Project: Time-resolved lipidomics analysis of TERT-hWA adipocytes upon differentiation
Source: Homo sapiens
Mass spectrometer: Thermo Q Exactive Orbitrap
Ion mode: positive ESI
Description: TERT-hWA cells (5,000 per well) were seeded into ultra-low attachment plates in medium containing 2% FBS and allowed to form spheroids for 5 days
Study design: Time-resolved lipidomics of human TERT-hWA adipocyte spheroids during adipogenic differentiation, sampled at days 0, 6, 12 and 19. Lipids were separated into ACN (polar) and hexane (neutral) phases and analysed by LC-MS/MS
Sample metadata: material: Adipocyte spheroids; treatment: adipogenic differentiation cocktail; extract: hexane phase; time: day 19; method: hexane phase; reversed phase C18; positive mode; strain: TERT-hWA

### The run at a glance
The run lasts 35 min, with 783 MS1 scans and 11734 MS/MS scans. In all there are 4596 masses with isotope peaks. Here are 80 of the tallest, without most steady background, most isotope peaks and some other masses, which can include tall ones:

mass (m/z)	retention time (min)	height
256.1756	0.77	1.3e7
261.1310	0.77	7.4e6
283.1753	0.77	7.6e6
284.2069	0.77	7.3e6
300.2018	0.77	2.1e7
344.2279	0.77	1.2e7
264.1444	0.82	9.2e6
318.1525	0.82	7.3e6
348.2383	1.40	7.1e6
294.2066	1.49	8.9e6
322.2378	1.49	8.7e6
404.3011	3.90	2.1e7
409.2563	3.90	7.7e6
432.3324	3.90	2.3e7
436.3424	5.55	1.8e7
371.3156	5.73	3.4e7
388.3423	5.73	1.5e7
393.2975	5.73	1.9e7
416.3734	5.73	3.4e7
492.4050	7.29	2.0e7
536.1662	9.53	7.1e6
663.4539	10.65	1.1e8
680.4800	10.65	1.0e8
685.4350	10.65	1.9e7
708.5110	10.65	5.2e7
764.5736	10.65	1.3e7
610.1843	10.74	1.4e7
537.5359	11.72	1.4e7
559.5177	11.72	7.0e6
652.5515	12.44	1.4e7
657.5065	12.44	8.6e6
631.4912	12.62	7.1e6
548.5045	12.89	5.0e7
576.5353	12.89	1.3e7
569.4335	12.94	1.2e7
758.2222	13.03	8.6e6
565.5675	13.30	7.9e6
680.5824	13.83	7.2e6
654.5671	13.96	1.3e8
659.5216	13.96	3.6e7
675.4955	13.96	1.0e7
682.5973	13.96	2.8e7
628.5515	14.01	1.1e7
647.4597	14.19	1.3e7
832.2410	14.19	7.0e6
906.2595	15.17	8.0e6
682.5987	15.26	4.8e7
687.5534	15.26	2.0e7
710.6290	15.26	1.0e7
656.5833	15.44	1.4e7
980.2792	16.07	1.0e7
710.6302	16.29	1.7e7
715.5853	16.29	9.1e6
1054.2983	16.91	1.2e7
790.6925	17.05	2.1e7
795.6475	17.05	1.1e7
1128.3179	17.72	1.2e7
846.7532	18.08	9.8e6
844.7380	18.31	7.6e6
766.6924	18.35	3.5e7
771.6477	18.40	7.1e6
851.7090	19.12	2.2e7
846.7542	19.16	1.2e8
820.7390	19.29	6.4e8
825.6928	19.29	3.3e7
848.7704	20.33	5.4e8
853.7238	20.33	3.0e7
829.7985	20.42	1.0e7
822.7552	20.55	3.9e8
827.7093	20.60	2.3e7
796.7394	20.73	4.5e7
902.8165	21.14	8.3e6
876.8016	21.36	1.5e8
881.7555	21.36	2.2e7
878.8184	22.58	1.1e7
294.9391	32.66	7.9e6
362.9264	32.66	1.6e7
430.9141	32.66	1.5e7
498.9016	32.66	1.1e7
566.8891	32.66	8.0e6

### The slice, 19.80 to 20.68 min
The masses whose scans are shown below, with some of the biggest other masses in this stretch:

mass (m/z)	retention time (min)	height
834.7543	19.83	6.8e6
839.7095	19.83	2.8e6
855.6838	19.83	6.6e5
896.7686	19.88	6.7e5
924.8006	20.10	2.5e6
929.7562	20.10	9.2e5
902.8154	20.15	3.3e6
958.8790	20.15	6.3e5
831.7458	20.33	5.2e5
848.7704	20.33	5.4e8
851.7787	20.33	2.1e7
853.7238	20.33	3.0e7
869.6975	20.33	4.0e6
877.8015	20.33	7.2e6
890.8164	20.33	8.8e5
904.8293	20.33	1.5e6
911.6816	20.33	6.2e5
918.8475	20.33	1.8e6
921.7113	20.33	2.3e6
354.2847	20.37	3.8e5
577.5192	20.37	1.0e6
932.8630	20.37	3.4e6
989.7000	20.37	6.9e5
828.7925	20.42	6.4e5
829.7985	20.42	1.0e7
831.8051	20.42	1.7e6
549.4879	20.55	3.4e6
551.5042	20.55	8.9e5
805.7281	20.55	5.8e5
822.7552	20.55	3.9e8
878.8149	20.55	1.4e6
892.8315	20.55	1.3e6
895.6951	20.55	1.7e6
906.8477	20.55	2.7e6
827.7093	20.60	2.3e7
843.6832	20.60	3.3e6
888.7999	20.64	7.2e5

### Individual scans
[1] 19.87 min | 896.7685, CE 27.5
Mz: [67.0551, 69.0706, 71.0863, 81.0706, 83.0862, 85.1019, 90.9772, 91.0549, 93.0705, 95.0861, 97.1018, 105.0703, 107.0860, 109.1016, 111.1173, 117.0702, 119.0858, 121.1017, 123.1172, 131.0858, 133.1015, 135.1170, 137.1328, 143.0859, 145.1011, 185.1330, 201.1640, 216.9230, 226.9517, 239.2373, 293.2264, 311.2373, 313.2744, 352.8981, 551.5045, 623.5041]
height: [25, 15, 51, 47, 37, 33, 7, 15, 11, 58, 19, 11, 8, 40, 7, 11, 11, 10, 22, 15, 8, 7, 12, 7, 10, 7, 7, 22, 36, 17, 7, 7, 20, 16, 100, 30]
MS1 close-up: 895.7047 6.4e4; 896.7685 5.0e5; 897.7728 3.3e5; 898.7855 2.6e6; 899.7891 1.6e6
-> C57H102NO6+; most likely C57H98O6 as [M+NH4]+. No structure assigned. (p = 0.97). Class: Glycerolipids.
Peak assignments: 623.5041 C41H67O4+ | 551.5045 C35H67O4+ | 313.2744 C19H37O3+ | 311.2373 C22H31O+ | 293.2264 C22H29+ | 239.2373 C16H31O+ | 201.1640 C15H21+ | 185.1330 C14H17+ | 145.1011 C11H13+ | 143.0859 C11H11+ | 137.1328 C10H17+ | 135.1170 C10H15+ | 133.1015 C10H13+ | 131.0858 C10H11+ | 123.1172 C9H15+ | 121.1017 C9H13+ | 119.0858 C9H11+ | 117.0702 C9H9+ | 111.1173 C8H15+ | 109.1016 C8H13+ | 107.0860 C8H11+ | 105.0703 C8H9+ | 97.1018 C7H13+ | 95.0861 C7H11+ | 93.0705 C7H9+ | 91.0549 C7H7+ | 85.1019 C6H13+ | 83.0862 C6H11+ | 81.0706 C6H9+ | 71.0863 C5H11+ | 69.0706 C5H9+ | 67.0551 C5H7+

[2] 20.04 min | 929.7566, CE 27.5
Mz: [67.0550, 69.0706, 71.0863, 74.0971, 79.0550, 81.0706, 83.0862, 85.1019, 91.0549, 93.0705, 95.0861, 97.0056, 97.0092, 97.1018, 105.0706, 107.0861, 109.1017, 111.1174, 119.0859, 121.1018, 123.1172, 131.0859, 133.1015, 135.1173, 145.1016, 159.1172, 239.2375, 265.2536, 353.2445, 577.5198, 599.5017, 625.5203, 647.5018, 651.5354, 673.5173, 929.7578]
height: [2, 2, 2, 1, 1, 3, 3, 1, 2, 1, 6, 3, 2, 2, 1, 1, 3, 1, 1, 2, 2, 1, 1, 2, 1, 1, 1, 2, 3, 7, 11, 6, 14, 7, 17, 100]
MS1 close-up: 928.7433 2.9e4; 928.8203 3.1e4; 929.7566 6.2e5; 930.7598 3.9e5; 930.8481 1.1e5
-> Ion formula probably C59H102NaO6+.
Peak assignments: 929.7578 C59H102NaO6+ (precursor) | 673.5173 C43H70NaO4+ | 647.5018 C41H68NaO4+ | 599.5017 C37H68NaO4+ | 265.2536 C18H33O+ | 239.2375 C16H31O+ | 159.1172 C12H15+ | 145.1016 C11H13+ | 135.1173 C10H15+ | 133.1015 C10H13+ | 131.0859 C10H11+ | 123.1172 C9H15+ | 121.1018 C9H13+ | 119.0859 C9H11+ | 111.1174 C8H15+ | 109.1017 C8H13+ | 107.0861 C8H11+ | 105.0706 C8H9+ | 97.1018 C7H13+ | 95.0861 C7H11+ | 93.0705 C7H9+ | 91.0549 C7H7+ | 85.1019 C6H13+ | 83.0862 C6H11+ | 81.0706 C6H9+ | 79.0550 C6H7+ | 71.0863 C5H11+ | 69.0706 C5H9+ | 67.0550 C5H7+

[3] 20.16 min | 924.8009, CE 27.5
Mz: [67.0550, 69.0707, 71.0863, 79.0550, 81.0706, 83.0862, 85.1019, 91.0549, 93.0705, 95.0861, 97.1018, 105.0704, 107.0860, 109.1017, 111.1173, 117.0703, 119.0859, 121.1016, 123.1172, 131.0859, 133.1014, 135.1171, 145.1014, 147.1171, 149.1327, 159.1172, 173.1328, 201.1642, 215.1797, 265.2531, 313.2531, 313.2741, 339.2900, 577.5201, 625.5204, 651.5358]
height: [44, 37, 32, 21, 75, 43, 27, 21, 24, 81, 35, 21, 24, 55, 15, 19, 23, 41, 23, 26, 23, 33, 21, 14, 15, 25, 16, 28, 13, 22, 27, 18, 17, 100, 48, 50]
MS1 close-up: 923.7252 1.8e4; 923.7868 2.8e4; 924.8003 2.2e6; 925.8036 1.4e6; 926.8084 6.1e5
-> Ion formula probably C59H106NO6+.
Peak assignments: 651.5358 C43H71O4+ | 625.5204 C41H69O4+ | 577.5201 C37H69O4+ | 339.2900 C21H39O3+ | 313.2741 C19H37O3+ | 313.2531 C22H33O+ | 265.2531 C18H33O+ | 215.1797 C16H23+ | 201.1642 C15H21+ | 173.1328 C13H17+ | 159.1172 C12H15+ | 149.1327 C11H17+ | 147.1171 C11H15+ | 145.1014 C11H13+ | 135.1171 C10H15+ | 133.1014 C10H13+ | 131.0859 C10H11+ | 123.1172 C9H15+ | 121.1016 C9H13+ | 119.0859 C9H11+ | 117.0703 C9H9+ | 111.1173 C8H15+ | 109.1017 C8H13+ | 107.0860 C8H11+ | 105.0704 C8H9+ | 97.1018 C7H13+ | 95.0861 C7H11+ | 93.0705 C7H9+ | 91.0549 C7H7+ | 85.1019 C6H13+ | 83.0862 C6H11+ | 81.0706 C6H9+ | 79.0550 C6H7+ | 71.0863 C5H11+ | 69.0707 C5H9+ | 67.0550 C5H7+

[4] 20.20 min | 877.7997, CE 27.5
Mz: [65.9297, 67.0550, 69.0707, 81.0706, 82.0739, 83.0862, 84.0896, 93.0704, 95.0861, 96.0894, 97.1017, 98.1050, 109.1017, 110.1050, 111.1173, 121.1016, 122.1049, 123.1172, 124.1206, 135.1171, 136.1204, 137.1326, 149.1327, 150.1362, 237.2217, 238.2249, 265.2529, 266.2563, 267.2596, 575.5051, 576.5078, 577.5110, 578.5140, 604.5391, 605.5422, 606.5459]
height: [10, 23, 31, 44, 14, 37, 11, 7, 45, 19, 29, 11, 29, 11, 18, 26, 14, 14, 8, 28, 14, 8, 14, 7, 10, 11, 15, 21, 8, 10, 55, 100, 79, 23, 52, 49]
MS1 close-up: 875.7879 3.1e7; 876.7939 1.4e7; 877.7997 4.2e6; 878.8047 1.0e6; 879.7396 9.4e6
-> The ion is C54H105N2O6+. This ion alone may not settle the call. (p = 0.94).
Peak assignments: 606.5459 C38H72NO4+ | 605.5422 C38H71NO4+• | 577.5110 C36H67NO4+• | 575.5051 C37H67O4+ | 265.2529 C18H33O+ | 237.2217 C16H29O+ | 149.1327 C11H17+ | 137.1326 C10H17+ | 135.1171 C10H15+ | 123.1172 C9H15+ | 121.1016 C9H13+ | 111.1173 C8H15+ | 109.1017 C8H13+ | 97.1017 C7H13+ | 95.0861 C7H11+ | 93.0704 C7H9+ | 83.0862 C6H11+ | 81.0706 C6H9+ | 69.0707 C5H9+ | 67.0550 C5H7+

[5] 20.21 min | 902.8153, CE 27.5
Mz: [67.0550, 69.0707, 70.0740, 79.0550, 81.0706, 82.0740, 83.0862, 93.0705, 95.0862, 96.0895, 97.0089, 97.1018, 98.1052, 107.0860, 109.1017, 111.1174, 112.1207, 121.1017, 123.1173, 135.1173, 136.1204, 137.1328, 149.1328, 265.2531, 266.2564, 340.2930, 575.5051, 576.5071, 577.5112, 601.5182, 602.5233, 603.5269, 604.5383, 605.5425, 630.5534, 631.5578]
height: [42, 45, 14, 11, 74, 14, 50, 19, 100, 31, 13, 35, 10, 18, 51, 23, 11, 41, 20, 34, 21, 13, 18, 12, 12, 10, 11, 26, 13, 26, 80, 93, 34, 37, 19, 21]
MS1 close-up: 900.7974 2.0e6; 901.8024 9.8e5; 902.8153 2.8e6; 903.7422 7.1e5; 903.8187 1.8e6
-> The ion is C57H108NO6+. (p = 1.00). Class: Glycerolipids.
Peak assignments: 631.5578 C40H73NO4+• | 605.5425 C38H71NO4+• | 603.5269 C38H69NO4+• | 575.5051 C37H67O4+ | 265.2531 C18H33O+ | 149.1328 C11H17+ | 137.1328 C10H17+ | 135.1173 C10H15+ | 123.1173 C9H15+ | 121.1017 C9H13+ | 111.1174 C8H15+ | 109.1017 C8H13+ | 107.0860 C8H11+ | 97.1018 C7H13+ | 95.0862 C7H11+ | 93.0705 C7H9+ | 83.0862 C6H11+ | 81.0706 C6H9+ | 79.0550 C6H7+ | 69.0707 C5H9+ | 67.0550 C5H7+

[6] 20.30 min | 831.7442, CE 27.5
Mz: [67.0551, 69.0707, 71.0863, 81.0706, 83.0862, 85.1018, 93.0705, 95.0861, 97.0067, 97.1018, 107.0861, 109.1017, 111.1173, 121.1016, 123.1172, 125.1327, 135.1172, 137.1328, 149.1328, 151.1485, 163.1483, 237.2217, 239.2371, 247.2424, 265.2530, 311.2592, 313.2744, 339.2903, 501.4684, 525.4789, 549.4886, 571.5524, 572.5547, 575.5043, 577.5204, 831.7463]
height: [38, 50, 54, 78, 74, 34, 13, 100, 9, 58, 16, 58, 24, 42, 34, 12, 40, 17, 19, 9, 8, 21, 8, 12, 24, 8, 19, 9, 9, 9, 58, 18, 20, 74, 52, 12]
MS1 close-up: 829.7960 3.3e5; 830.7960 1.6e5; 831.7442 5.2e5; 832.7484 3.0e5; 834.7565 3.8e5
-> Ion formula probably C53H99O6+.
Peak assignments: 831.7463 C53H99O6+ (precursor) | 577.5204 C37H69O4+ | 575.5043 C37H67O4+ | 572.5547 C39H72O2+• | 549.4886 C35H65O4+ | 501.4684 C34H61O2+ | 339.2903 C21H39O3+ | 313.2744 C19H37O3+ | 311.2592 C19H35O3+ | 265.2530 C18H33O+ | 247.2424 C18H31+ | 239.2371 C16H31O+ | 237.2217 C16H29O+ | 163.1483 C12H19+ | 151.1485 C11H19+ | 149.1328 C11H17+ | 137.1328 C10H17+ | 135.1172 C10H15+ | 125.1327 C9H17+ | 123.1172 C9H15+ | 121.1016 C9H13+ | 111.1173 C8H15+ | 109.1017 C8H13+ | 107.0861 C8H11+ | 97.1018 C7H13+ | 95.0861 C7H11+ | 93.0705 C7H9+ | 85.1018 C6H13+ | 83.0862 C6H11+ | 81.0706 C6H9+ | 71.0863 C5H11+ | 69.0707 C5H9+ | 67.0551 C5H7+

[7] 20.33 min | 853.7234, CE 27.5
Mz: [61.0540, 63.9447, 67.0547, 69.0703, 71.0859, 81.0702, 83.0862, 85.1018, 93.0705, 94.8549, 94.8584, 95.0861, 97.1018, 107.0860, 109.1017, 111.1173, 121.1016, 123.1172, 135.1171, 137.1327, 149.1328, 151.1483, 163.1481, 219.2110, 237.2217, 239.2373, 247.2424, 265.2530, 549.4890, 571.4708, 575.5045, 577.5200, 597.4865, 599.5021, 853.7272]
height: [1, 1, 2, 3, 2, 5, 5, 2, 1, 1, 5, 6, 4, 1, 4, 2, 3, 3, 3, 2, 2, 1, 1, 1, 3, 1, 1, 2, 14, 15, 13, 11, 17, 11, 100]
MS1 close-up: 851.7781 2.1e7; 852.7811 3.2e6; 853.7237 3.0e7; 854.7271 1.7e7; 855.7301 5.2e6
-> C53H98NaO6+; most likely C53H98O6 as [M+Na]+. No structure assigned. (p = 0.96). Class: Glycerolipids.
Peak assignments: 853.7272 C53H98NaO6+ (precursor) | 599.5021 C37H68NaO4+ | 597.4865 C37H66NaO4+ | 571.4708 C35H64NaO4+ | 265.2530 C18H33O+ | 247.2424 C18H31+ | 239.2373 C16H31O+ | 237.2217 C16H29O+ | 219.2110 C16H27+ | 149.1328 C11H17+ | 137.1327 C10H17+ | 135.1171 C10H15+ | 123.1172 C9H15+ | 121.1016 C9H13+ | 111.1173 C8H15+ | 109.1017 C8H13+ | 97.1018 C7H13+ | 95.0861 C7H11+ | 93.0705 C7H9+ | 85.1018 C6H13+ | 83.0862 C6H11+ | 81.0702 C6H9+ | 71.0859 C5H11+ | 69.0703 C5H9+ | 67.0547 C5H7+

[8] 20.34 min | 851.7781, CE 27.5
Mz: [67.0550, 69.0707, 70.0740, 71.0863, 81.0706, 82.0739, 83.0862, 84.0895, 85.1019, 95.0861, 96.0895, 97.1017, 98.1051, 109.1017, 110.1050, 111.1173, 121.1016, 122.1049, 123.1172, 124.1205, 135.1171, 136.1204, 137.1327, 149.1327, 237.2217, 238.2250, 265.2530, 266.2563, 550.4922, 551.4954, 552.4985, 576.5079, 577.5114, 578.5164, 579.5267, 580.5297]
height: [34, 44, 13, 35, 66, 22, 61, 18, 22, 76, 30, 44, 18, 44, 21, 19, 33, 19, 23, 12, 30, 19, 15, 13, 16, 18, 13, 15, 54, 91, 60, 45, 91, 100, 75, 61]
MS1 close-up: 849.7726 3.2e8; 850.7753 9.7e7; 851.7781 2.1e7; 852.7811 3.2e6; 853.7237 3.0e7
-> The ion is C52H103N2O6+. This ion alone may not settle the call. (p = 0.92).
Peak assignments: 578.5164 C36H68NO4+ | 265.2530 C18H33O+ | 237.2217 C16H29O+ | 149.1327 C11H17+ | 137.1327 C10H17+ | 135.1171 C10H15+ | 123.1172 C9H15+ | 121.1016 C9H13+ | 111.1173 C8H15+ | 109.1017 C8H13+ | 97.1017 C7H13+ | 95.0861 C7H11+ | 85.1019 C6H13+ | 83.0862 C6H11+ | 81.0706 C6H9+ | 71.0863 C5H11+ | 69.0707 C5H9+ | 67.0550 C5H7+

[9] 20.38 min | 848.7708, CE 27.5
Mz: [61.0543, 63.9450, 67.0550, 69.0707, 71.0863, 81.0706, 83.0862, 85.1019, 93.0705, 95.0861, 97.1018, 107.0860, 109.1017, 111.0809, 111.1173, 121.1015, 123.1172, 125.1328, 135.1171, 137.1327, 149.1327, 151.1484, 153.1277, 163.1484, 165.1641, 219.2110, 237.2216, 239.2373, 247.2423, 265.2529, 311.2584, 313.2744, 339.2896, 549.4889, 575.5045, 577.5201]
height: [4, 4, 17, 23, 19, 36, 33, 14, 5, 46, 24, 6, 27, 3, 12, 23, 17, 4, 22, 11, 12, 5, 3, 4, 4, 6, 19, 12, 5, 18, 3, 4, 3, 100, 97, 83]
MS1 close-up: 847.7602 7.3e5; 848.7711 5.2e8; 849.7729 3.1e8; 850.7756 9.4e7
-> Appears at about the same time as scan 7, and together they fit one molecule, C53H98O6, as [M+Na]+ there and [M+NH4]+ here. [M+NH4]+ of TG 50:2, C53H98O6 (rule-based lipid annotation).
Peak assignments: 577.5201 C37H69O4+ | 575.5045 C37H67O4+ | 549.4889 C35H65O4+ | 265.2529 C18H33O+ | 247.2423 C18H31+ | 239.2373 C16H31O+ | 237.2216 C16H29O+ | 219.2110 C16H27+ | 163.1484 C12H19+ | 151.1484 C11H19+ | 149.1327 C11H17+ | 137.1327 C10H17+ | 135.1171 C10H15+ | 125.1328 C9H17+ | 123.1172 C9H15+ | 121.1015 C9H13+ | 111.1173 C8H15+ | 109.1017 C8H13+ | 107.0860 C8H11+ | 97.1018 C7H13+ | 95.0861 C7H11+ | 93.0705 C7H9+ | 85.1019 C6H13+ | 83.0862 C6H11+ | 81.0706 C6H9+ | 71.0863 C5H11+ | 69.0707 C5H9+ | 67.0550 C5H7+

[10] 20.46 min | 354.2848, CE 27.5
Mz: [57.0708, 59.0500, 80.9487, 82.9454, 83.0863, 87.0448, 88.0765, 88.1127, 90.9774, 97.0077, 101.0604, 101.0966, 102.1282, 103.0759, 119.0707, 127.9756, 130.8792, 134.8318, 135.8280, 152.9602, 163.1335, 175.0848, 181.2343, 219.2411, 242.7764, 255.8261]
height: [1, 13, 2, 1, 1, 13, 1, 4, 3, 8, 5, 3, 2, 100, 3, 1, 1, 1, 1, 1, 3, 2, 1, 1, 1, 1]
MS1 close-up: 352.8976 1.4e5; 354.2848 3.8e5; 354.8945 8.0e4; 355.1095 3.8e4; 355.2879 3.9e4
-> C17H40NO6+; most likely C17H36O6 as [M+NH4]+. No structure assigned. (p = 0.92). Class: Organooxygen compounds.
Candidates for C17H36O6 [M+NH4]+, with the chance of each: CCCCOCCOCCOCOCCOCCOCCCC, p=0.24 | something else, p=0.76
Peak assignments: 103.0759 C5H11O2+ | 101.0604 C5H9O2+ | 87.0448 C4H7O2+ | 59.0500 C3H7O+

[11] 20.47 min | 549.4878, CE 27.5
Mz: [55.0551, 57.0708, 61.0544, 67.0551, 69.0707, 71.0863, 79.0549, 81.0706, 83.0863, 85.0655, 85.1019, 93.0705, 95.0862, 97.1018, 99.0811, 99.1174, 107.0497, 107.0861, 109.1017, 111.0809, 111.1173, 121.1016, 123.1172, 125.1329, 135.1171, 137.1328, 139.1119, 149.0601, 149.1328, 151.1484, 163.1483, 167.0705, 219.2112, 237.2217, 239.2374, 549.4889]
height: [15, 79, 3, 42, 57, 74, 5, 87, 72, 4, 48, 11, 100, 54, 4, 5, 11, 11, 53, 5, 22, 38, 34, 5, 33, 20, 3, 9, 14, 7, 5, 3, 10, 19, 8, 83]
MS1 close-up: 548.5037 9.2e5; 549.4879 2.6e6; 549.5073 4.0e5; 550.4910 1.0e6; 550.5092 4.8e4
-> The ion is C35H65O4+. (p = 1.00). Class: Glycerolipids.
Peak assignments: 549.4889 C35H65O4+ (precursor) | 239.2374 C16H31O+ | 237.2217 C16H29O+ | 219.2112 C16H27+ | 163.1483 C12H19+ | 151.1484 C11H19+ | 149.1328 C11H17+ | 149.0601 C9H9O2+ | 137.1328 C10H17+ | 135.1171 C10H15+ | 125.1329 C9H17+ | 123.1172 C9H15+ | 121.1016 C9H13+ | 111.1173 C8H15+ | 111.0809 C7H11O+ | 109.1017 C8H13+ | 107.0861 C8H11+ | 107.0497 C7H7O+ | 99.1174 C7H15+ | 97.1018 C7H13+ | 95.0862 C7H11+ | 93.0705 C7H9+ | 85.1019 C6H13+ | 85.0655 C5H9O+ | 83.0863 C6H11+ | 81.0706 C6H9+ | 79.0549 C6H7+ | 71.0863 C5H11+ | 69.0707 C5H9+ | 67.0551 C5H7+ | 57.0708 C4H9+ | 55.0551 C4H7+

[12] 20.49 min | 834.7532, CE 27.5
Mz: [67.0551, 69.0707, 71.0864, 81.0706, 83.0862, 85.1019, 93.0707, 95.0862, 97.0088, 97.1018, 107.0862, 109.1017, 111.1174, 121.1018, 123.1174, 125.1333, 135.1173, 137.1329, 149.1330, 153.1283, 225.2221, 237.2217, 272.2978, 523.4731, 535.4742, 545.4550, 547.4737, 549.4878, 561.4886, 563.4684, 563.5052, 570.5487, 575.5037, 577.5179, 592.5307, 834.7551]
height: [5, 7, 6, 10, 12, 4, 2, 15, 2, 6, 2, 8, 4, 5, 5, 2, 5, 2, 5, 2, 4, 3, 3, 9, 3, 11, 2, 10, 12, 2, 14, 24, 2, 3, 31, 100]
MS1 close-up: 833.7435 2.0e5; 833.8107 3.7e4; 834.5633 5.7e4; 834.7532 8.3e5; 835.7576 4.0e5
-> The ion is C52H100NO6+. (p = 0.97). Class: Glycerolipids.
Peak assignments: 834.7551 C52H100NO6+ (precursor) | 592.5307 C37H70NO4+ | 575.5037 C37H67O4+ | 570.5487 C35H72NO4+ | 563.5052 C36H67O4+ | 563.4684 C35H63O5+ | 561.4886 C36H65O4+ | 549.4878 C35H65O4+ | 547.4737 C35H63O4+ | 535.4742 C34H63O4+ | 523.4731 C33H63O4+ | 237.2217 C16H29O+ | 225.2221 C15H29O+ | 153.1283 C10H17O+ | 149.1330 C11H17+ | 137.1329 C10H17+ | 135.1173 C10H15+ | 125.1333 C9H17+ | 123.1174 C9H15+ | 121.1018 C9H13+ | 111.1174 C8H15+ | 109.1017 C8H13+ | 107.0862 C8H11+ | 97.1018 C7H13+ | 95.0862 C7H11+ | 93.0707 C7H9+ | 85.1019 C6H13+ | 83.0862 C6H11+ | 81.0706 C6H9+ | 71.0864 C5H11+ | 69.0707 C5H9+ | 67.0551 C5H7+

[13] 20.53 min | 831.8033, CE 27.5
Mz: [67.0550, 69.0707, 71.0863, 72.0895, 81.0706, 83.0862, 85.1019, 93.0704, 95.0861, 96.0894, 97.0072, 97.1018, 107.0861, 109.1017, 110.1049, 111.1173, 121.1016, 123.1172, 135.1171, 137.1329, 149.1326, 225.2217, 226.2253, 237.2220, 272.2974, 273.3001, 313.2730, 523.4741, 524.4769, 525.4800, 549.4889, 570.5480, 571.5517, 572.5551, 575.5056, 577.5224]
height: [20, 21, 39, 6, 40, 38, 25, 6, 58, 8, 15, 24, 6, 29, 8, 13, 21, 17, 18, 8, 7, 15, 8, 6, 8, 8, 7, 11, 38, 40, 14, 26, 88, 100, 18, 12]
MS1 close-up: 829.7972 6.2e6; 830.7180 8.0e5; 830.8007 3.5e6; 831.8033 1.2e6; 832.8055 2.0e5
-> By mass alone: 149.1326 C11H17+, 137.1329 C10H17+, 135.1171 C10H15+, 123.1172 C9H15+, 121.1016 C9H13+, 111.1173 C8H15+, 109.1017 C8H13+, 107.0861 C8H11+, 97.1018 C7H13+, 95.0861 C7H11+, 93.0704 C7H9+, 85.1019 C6H13+, 83.0862 C6H11+, 81.0706 C6H9+, 71.0863 C5H11+, 69.0707 C5H9+, 67.0550 C5H7+. No formula scored well. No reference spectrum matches.

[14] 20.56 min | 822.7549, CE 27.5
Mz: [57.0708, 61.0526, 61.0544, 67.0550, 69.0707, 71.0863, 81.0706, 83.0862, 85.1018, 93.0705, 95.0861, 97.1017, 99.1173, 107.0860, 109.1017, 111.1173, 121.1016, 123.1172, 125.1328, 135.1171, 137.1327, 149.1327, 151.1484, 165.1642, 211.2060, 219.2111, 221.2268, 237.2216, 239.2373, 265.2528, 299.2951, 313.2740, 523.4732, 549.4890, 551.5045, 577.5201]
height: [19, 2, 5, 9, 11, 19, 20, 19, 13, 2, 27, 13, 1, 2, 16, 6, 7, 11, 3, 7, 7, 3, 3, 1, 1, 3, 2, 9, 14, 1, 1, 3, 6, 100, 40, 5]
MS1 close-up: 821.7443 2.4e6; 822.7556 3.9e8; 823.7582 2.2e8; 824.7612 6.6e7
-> triacylglycerol; TG 48:1; C51H96O6; [M+NH4]+.
Peak assignments: 577.5201 C37H69O4+ | 551.5045 C35H67O4+ | 549.4890 C35H65O4+ | 523.4732 C33H63O4+ | 239.2373 C16H31O+ | 237.2216 C16H29O+ | 137.1327 C10H17+ | 135.1171 C10H15+ | 123.1172 C9H15+ | 121.1016 C9H13+ | 111.1173 C8H15+ | 109.1017 C8H13+ | 97.1017 C7H13+ | 95.0861 C7H11+ | 85.1018 C6H13+ | 83.0862 C6H11+ | 81.0706 C6H9+ | 71.0863 C5H11+ | 69.0707 C5H9+ | 67.0550 C5H7+ | 57.0708 C4H9+

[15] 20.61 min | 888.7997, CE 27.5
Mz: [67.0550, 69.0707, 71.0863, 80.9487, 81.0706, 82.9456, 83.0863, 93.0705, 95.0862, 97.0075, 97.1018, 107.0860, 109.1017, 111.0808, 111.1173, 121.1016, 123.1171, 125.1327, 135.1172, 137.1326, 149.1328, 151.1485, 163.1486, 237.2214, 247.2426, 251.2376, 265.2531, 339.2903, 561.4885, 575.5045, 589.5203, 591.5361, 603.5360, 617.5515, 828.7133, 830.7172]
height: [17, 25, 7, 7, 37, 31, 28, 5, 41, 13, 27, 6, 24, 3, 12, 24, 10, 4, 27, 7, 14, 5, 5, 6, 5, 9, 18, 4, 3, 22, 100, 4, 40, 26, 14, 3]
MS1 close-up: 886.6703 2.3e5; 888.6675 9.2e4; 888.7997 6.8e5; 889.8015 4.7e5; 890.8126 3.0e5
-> Level 3: TG 53:3 | C56H102O6 | [M+NH4]+.
Peak assignments: 617.5515 C40H73O4+ | 603.5360 C39H71O4+ | 589.5203 C38H69O4+ | 575.5045 C37H67O4+ | 339.2903 C21H39O3+ | 265.2531 C18H33O+ | 251.2376 C17H31O+ | 247.2426 C18H31+ | 237.2214 C16H29O+ | 163.1486 C12H19+ | 151.1485 C11H19+ | 149.1328 C11H17+ | 137.1326 C10H17+ | 135.1172 C10H15+ | 123.1171 C9H15+ | 121.1016 C9H13+ | 111.1173 C8H15+ | 109.1017 C8H13+ | 107.0860 C8H11+ | 97.1018 C7H13+ | 95.0862 C7H11+ | 93.0705 C7H9+ | 83.0863 C6H11+ | 81.0706 C6H9+ | 71.0863 C5H11+ | 69.0707 C5H9+ | 67.0550 C5H7+

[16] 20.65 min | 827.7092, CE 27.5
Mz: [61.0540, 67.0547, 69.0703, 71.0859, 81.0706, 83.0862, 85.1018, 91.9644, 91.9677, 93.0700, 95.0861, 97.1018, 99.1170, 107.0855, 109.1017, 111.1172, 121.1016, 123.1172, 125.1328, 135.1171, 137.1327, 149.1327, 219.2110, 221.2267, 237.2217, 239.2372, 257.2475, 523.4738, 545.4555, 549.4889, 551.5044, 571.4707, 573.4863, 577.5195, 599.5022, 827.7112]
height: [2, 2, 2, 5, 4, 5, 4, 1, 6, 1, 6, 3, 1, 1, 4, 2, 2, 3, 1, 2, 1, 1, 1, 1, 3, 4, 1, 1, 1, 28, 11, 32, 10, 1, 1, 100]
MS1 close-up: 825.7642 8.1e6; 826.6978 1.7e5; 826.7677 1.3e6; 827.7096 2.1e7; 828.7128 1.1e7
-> Elutes with scan 14, and together they fit one molecule, C51H96O6, as [M+NH4]+ there and [M+Na]+ here. So this ion is probably C51H96NaO6+.
Peak assignments: 827.7112 C51H96NaO6+ (precursor) | 573.4863 C35H66NaO4+ | 571.4707 C35H64NaO4+ | 545.4555 C33H62NaO4+ | 239.2372 C16H31O+ | 237.2217 C16H29O+ | 137.1327 C10H17+ | 135.1171 C10H15+ | 123.1172 C9H15+ | 121.1016 C9H13+ | 111.1172 C8H15+ | 109.1017 C8H13+ | 97.1018 C7H13+ | 95.0861 C7H11+ | 85.1018 C6H13+ | 83.0862 C6H11+ | 81.0706 C6H9+ | 71.0859 C5H11+ | 69.0703 C5H9+ | 67.0547 C5H7+

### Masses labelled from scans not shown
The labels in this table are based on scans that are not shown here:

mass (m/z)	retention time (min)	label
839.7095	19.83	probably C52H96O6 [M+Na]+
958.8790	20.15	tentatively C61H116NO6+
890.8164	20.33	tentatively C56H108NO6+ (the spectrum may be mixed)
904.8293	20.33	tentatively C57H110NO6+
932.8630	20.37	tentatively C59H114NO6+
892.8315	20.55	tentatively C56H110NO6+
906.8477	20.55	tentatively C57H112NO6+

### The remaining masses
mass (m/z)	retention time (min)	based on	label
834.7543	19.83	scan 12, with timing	probably [M+NH4]+ of the molecule that gives 839.7095 (C52H96O6)
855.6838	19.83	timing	probably [M+K]+ of the molecule that gives 839.7095 (C52H96O6)
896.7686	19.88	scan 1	probably C57H98O6 [M+NH4]+
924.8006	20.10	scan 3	tentatively C59H106NO6+
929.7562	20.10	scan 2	tentatively C59H102NaO6+
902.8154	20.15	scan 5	C57H108NO6+
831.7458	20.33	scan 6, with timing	probably [M+H]+ of the molecule that gives 848.7704 (TG 50:2)
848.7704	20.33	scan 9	TG 50:2, C53H98O6 [M+NH4]+
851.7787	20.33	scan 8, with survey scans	probably an isotope peak of 848.7704, and not the ion that its scan alone suggests
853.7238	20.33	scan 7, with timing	probably [M+Na]+ of the molecule that gives 848.7704 (TG 50:2)
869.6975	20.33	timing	probably [M+K]+ of the molecule that gives 848.7704 (TG 50:2)
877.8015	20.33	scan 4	probably C54H105N2O6+
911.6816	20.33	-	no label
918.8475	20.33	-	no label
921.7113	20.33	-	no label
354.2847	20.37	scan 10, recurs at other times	probably C17H36O6 [M+NH4]+ (perhaps background, or a peak's tail)
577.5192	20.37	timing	probably an in-source fragment of the molecule that gives 848.7704 (TG 50:2)
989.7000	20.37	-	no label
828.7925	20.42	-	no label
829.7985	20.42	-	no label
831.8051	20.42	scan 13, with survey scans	probably an isotope peak of 829.7985
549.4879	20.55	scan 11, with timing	C35H65O4+, probably an in-source fragment of the molecule that gives 822.7552 (TG 48:1)
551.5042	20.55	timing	probably an in-source fragment of the molecule that gives 822.7552 (TG 48:1)
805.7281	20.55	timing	probably [M+H]+ of the molecule that gives 822.7552 (TG 48:1)
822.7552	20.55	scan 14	TG 48:1, C51H96O6 [M+NH4]+
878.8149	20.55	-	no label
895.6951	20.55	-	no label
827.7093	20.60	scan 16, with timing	probably [M+Na]+ of the molecule that gives 822.7552 (TG 48:1)
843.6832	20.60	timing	probably [M+K]+ of the molecule that gives 822.7552 (TG 48:1)
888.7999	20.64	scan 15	TG 53:3, C56H102O6 [M+NH4]+

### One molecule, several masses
- At 19.83 min, 3 masses probably come from one molecule, C52H96O6: 839.7095 [M+Na]+, 834.7543 [M+NH4]+ and 855.6838 [M+K]+.
- At 20.33 min, 5 masses probably come from one molecule, TG 50:2 (C53H98O6): 848.7704 [M+NH4]+, 831.7458 [M+H]+, 853.7238 [M+Na]+, 869.6975 [M+K]+ and 577.5192 fragment.
- At 20.55 min, 6 masses probably come from one molecule, TG 48:1 (C51H96O6): 822.7552 [M+NH4]+, 805.7281 [M+H]+, 827.7093 [M+Na]+, 843.6832 [M+K]+, 549.4879 fragment and 551.5042 fragment.